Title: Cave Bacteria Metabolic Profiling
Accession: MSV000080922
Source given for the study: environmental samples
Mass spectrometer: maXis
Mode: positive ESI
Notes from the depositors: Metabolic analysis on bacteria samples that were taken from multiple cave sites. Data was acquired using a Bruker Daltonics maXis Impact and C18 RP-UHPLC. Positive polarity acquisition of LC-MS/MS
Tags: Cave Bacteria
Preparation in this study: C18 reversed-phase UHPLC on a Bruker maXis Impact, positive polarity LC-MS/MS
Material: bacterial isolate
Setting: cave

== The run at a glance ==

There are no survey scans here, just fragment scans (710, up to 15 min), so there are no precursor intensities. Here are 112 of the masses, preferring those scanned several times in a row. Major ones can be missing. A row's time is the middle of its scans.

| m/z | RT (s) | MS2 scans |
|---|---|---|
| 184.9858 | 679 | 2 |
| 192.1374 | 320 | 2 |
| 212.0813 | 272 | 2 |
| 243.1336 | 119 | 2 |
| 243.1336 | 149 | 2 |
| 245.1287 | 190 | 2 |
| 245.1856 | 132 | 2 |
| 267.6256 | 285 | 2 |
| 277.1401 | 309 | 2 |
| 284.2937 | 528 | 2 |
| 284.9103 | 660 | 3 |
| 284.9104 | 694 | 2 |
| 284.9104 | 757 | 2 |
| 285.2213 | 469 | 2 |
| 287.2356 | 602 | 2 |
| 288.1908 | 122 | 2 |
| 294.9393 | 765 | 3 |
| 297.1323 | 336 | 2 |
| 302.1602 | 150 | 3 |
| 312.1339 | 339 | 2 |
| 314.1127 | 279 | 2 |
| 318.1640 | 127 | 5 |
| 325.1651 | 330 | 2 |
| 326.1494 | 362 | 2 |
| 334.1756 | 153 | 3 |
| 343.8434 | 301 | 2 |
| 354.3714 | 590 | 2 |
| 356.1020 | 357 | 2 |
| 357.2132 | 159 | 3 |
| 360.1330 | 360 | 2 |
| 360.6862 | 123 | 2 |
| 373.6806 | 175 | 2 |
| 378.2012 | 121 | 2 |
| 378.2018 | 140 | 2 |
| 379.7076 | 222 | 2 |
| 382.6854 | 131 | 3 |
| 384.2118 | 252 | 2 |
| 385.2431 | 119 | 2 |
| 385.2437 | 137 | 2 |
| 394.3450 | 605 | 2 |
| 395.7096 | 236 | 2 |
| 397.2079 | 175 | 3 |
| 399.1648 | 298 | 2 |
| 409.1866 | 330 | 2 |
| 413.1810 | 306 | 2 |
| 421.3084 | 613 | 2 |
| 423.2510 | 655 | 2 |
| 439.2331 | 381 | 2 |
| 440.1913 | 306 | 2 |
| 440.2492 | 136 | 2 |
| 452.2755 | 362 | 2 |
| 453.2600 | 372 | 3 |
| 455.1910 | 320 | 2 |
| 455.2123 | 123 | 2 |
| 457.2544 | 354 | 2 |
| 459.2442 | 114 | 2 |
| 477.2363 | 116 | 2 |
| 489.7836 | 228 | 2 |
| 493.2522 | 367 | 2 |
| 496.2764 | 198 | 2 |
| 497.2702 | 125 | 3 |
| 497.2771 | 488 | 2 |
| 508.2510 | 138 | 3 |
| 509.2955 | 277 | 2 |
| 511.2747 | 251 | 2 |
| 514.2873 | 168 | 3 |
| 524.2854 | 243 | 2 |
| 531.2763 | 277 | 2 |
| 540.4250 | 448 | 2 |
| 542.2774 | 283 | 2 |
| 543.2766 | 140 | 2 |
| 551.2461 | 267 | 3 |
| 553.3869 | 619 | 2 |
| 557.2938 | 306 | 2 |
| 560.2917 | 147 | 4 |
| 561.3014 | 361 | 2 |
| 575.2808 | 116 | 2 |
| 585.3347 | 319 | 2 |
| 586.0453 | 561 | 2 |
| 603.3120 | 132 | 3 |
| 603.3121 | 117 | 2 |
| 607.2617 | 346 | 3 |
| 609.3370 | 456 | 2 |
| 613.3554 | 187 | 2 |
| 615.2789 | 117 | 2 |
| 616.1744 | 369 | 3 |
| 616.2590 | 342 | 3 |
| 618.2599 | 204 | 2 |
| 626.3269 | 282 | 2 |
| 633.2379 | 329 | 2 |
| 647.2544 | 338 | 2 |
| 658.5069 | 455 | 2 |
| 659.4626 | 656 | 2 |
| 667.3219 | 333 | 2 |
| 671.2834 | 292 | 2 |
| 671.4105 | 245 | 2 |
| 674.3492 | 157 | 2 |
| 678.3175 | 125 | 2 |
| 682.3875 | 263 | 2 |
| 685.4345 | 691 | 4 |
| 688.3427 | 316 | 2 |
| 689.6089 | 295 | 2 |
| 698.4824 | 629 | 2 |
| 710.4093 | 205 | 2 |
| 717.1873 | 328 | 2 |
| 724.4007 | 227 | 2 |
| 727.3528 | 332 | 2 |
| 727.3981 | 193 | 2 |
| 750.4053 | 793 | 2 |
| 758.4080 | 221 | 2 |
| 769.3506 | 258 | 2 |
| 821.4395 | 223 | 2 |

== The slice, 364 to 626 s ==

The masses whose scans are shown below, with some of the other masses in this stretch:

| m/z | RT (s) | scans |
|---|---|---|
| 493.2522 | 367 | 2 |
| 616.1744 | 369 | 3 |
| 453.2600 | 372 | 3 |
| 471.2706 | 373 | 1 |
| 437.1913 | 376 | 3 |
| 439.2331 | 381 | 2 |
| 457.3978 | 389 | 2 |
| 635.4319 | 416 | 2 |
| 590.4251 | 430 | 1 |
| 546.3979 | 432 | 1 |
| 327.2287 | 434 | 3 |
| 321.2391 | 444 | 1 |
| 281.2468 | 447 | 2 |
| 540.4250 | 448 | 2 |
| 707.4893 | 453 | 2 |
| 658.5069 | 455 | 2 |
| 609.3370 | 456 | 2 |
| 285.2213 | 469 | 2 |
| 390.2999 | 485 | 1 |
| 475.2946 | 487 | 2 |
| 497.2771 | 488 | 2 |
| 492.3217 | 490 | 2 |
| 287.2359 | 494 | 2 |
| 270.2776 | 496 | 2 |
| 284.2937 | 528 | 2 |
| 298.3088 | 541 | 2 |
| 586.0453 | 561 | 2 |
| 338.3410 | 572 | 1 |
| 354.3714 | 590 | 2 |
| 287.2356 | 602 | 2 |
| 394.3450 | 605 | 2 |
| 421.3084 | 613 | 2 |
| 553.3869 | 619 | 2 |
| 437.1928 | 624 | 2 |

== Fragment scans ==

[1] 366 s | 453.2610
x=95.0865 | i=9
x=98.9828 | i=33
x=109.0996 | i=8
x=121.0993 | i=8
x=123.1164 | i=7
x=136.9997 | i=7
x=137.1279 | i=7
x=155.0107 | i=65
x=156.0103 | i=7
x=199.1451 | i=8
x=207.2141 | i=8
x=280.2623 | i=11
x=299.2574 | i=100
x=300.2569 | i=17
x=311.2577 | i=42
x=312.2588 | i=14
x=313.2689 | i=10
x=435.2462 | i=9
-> Best ion formula, uncertain: C21H42O8P+. Confidence 0.81.
Peak formulas, by exact mass: 95.0865 C7H11+; 98.9828 H4O4P+; 109.0996 C8H13+; 123.1164 C9H15+; 136.9997 C3H6O4P+; 155.0107 C3H8O5P+; 299.2574 C18H35O3+; 311.2577 C19H35O3+; 435.2462 C21H40O7P+

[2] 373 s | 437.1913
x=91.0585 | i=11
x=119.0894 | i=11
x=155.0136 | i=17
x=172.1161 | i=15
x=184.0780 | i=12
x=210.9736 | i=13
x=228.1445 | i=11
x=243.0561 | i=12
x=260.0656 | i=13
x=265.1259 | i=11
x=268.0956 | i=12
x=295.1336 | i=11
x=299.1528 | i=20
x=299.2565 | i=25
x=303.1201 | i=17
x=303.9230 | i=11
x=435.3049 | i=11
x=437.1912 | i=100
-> Best ion formula, uncertain: C24H30NaO6+. Another ion of the same compound would help confirm this. Much of the strong signal is not assigned to this ion.

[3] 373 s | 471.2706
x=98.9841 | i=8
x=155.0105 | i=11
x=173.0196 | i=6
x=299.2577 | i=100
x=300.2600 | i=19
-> [M+H]+ of LPG 15:0, C21H43O9P. Confidence 0.96.
Peak formulas, by exact mass: 98.9841 H4O4P+; 155.0105 C3H8O5P+; 173.0196 C3H10O6P+; 299.2577 C18H35O3+

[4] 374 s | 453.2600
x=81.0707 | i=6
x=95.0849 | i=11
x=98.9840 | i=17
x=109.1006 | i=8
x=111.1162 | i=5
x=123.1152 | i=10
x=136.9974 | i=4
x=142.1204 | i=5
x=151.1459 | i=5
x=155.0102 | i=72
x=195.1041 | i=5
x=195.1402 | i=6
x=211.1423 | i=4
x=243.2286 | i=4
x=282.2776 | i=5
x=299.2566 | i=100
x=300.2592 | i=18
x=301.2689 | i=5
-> Appears at about the same time as scan 3, and the two masses fit one molecule, C21H43O9P, as [M+H]+ there and [M+H-H2O]+ here. That would make the ion C21H42O8P+.
Peak formulas, by exact mass: 81.0707 C6H9+; 95.0849 C7H11+; 98.9840 H4O4P+; 109.1006 C8H13+; 111.1162 C8H15+; 123.1152 C9H15+; 155.0102 C3H8O5P+; 195.1402 C12H19O2+; 299.2566 C18H35O3+

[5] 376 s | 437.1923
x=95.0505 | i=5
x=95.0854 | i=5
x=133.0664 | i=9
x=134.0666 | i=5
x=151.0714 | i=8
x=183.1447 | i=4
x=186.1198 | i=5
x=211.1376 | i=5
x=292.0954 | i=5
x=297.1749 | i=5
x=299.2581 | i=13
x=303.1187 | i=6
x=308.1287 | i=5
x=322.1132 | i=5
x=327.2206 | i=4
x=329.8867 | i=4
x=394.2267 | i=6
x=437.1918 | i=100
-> Best ion formula, uncertain: C24H30NaO6+. Another ion of the same compound would help confirm this.

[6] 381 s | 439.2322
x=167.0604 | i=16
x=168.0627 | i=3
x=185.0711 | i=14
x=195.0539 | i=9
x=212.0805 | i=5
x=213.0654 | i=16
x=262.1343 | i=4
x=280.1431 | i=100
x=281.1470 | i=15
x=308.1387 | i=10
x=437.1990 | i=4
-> Ion C24H31N4O4+, likely [M+H]+ of C24H30N4O4; structure open. Confidence 0.96.
Peak formulas, by exact mass: 167.0604 C11H7N2+; 185.0711 C11H9N2O+; 195.0539 C12H7N2O+; 212.0805 C12H10N3O+; 213.0654 C12H9N2O2+; 262.1343 C17H16N3+; 280.1431 C17H18N3O+; 308.1387 C18H18N3O2+

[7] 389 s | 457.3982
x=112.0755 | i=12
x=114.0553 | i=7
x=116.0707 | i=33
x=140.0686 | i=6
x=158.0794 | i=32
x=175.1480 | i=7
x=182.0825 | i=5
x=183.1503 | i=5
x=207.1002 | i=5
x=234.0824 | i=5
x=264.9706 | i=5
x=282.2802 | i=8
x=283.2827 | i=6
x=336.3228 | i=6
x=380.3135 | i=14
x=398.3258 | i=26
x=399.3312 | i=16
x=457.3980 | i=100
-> Neutral losses: C3H9N to 398.3258. Low-mass fragments fit 116.0707 C5H10NO2+. Candidate ion formulas, none certain: C26H53N2O4+ 0.22.

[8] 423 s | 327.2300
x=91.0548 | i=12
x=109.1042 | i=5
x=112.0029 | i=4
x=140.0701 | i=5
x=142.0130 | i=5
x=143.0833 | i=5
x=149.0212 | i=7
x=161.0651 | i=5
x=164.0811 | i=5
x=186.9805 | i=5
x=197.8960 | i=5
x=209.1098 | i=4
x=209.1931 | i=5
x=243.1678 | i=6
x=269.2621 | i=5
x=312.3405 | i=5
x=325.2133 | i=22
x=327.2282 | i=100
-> Best ion formula, uncertain: C22H31O2+. This scan alone may not settle the call.

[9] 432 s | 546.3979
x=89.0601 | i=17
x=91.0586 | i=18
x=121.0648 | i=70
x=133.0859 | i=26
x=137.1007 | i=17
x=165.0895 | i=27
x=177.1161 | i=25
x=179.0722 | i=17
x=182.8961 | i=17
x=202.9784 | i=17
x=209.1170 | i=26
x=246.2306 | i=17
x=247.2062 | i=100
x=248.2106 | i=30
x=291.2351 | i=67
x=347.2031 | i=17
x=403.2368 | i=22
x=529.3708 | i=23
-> Best ion formula, uncertain: C29H56NO8+. Confidence 0.72.
Peak formulas, by exact mass: 121.0648 C8H9O+; 165.0895 C10H13O2+; 179.0722 C10H11O3+; 209.1170 C12H17O3+; 247.2062 C17H27O+; 291.2351 C19H31O2+; 347.2031 C17H31O7+; 403.2368 C20H35O8+; 529.3708 C29H53O8+

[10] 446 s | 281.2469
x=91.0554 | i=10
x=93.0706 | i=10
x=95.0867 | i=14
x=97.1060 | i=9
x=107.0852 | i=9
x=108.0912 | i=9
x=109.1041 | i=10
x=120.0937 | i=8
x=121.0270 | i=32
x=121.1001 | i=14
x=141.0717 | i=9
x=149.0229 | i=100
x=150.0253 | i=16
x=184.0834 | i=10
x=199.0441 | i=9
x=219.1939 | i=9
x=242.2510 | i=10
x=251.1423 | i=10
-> Best ion formula, uncertain: C18H33O2+. This scan alone may not settle the call. Much of the strong signal is not assigned to this ion.

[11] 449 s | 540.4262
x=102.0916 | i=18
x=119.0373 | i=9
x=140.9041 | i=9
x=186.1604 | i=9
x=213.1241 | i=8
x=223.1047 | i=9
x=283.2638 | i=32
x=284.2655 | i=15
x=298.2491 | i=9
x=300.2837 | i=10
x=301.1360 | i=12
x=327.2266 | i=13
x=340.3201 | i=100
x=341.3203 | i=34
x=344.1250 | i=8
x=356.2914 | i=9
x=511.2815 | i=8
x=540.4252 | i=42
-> Best ion formula, uncertain: C31H58NO6+. Confidence 0.58.
Peak formulas, by exact mass: 102.0916 C5H12NO+; 283.2638 C18H35O2+; 340.3201 C21H42NO2+; 540.4252 precursor

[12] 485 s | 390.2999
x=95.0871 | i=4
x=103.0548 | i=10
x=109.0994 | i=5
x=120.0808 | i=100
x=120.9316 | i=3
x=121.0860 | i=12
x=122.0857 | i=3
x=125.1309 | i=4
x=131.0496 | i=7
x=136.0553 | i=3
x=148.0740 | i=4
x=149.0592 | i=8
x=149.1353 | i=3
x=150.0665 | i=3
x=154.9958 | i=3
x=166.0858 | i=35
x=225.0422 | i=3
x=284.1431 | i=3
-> Level 3: C24H39NO3 | [M+H]+ | Phe-C15:0 or isomer | CCCCCCCCCCCCCCC(=O)NC(Cc1ccccc1)C(=O)O Branching and double-bond position are not determined by this spectrum.
Peak formulas, by exact mass: 95.0871 C7H11+; 103.0548 C8H7+; 109.0994 C8H13+; 120.0808 C8H10N+; 131.0496 C9H7O+; 148.0740 C9H10NO+; 149.0592 C9H9O2+; 166.0858 C9H12NO2+

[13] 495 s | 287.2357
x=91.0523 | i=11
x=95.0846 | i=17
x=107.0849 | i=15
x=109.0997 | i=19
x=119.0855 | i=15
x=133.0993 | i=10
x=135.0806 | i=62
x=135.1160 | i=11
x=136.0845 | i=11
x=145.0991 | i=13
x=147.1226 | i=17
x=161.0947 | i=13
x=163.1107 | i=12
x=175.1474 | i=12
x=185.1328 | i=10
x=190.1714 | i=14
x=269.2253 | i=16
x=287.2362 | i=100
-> Composition C20H31O+; not identified further. Confidence 0.95.
Peak formulas, by exact mass: 95.0846 C7H11+; 107.0849 C8H11+; 109.0997 C8H13+; 119.0855 C9H11+; 135.0806 C9H11O+; 135.1160 C10H15+; 161.0947 C11H13O+; 163.1107 C11H15O+; 175.1474 C13H19+; 185.1328 C14H17+; 269.2253 C20H29+; 287.2362 precursor

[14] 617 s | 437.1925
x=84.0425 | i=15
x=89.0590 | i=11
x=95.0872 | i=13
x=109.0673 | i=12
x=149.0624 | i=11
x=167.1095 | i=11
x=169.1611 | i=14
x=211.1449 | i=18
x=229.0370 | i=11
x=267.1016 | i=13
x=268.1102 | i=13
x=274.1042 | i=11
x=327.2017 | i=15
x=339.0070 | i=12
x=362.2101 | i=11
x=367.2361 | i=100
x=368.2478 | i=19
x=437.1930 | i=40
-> Low-mass fragments fit 95.0872 C7H11+, 89.0590 C4H9O2+.

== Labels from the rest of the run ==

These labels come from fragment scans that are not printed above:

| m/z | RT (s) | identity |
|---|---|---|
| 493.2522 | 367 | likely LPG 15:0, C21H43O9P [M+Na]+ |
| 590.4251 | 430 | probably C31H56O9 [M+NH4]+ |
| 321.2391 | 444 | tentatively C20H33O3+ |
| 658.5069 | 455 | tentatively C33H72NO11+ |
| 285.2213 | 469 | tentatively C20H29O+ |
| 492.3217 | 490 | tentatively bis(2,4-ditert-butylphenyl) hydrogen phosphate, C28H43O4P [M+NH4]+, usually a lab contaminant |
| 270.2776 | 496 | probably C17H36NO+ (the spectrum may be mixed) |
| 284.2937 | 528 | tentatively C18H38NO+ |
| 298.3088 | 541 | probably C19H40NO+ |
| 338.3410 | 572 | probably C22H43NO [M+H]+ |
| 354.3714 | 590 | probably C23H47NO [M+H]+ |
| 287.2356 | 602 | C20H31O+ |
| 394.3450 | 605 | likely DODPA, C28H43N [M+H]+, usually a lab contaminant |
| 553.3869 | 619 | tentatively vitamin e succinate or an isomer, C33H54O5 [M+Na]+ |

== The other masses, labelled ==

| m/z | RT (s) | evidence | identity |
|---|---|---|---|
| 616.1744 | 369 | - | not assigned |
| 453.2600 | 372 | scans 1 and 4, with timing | probably [M+H-H2O]+ of the molecule that gives 471.2706 (LPG 15:0) |
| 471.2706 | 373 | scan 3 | LPG 15:0, C21H43O9P [M+H]+ |
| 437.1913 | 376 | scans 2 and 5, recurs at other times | tentatively C24H30NaO6+ (the spectrum may be mixed) (perhaps background, or a peak's tail) |
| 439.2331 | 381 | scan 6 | probably C24H30N4O4 [M+H]+ |
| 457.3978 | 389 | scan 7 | not assigned |
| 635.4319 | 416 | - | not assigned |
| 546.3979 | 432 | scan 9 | tentatively C29H56NO8+ |
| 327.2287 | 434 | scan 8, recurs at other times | tentatively C22H31O2+ (perhaps background, or a peak's tail) |
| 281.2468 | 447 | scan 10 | tentatively C18H33O2+ (the spectrum may be mixed) |
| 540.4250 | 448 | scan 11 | tentatively C31H58NO6+ |
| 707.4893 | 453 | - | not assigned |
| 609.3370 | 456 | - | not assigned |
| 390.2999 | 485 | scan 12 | tentatively Phe-C15:0 or an isomer, C24H39NO3 [M+H]+ |
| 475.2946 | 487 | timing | probably [M+H]+ of the molecule that gives 492.3217 (C28H43O4P), usually a lab contaminant |
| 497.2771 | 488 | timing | probably [M+Na]+ of the molecule that gives 492.3217 (C28H43O4P), usually a lab contaminant |
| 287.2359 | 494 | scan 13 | C20H31O+ |
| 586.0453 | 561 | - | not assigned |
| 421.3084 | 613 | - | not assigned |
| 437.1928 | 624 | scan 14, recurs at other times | not assigned (perhaps background, or a peak's tail) |

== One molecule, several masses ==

- At 373 s, 2 masses probably come from one molecule, LPG 15:0 (C21H43O9P): 471.2706 [M+H]+ and 453.2600 [M+H-H2O]+.
- At 490 s, 3 masses probably come from one molecule, tentatively bis(2,4-ditert-butylphenyl) hydrogen phosphate (C28H43O4P), usually a lab contaminant: 492.3217 [M+NH4]+, 475.2946 [M+H]+ and 497.2771 [M+Na]+.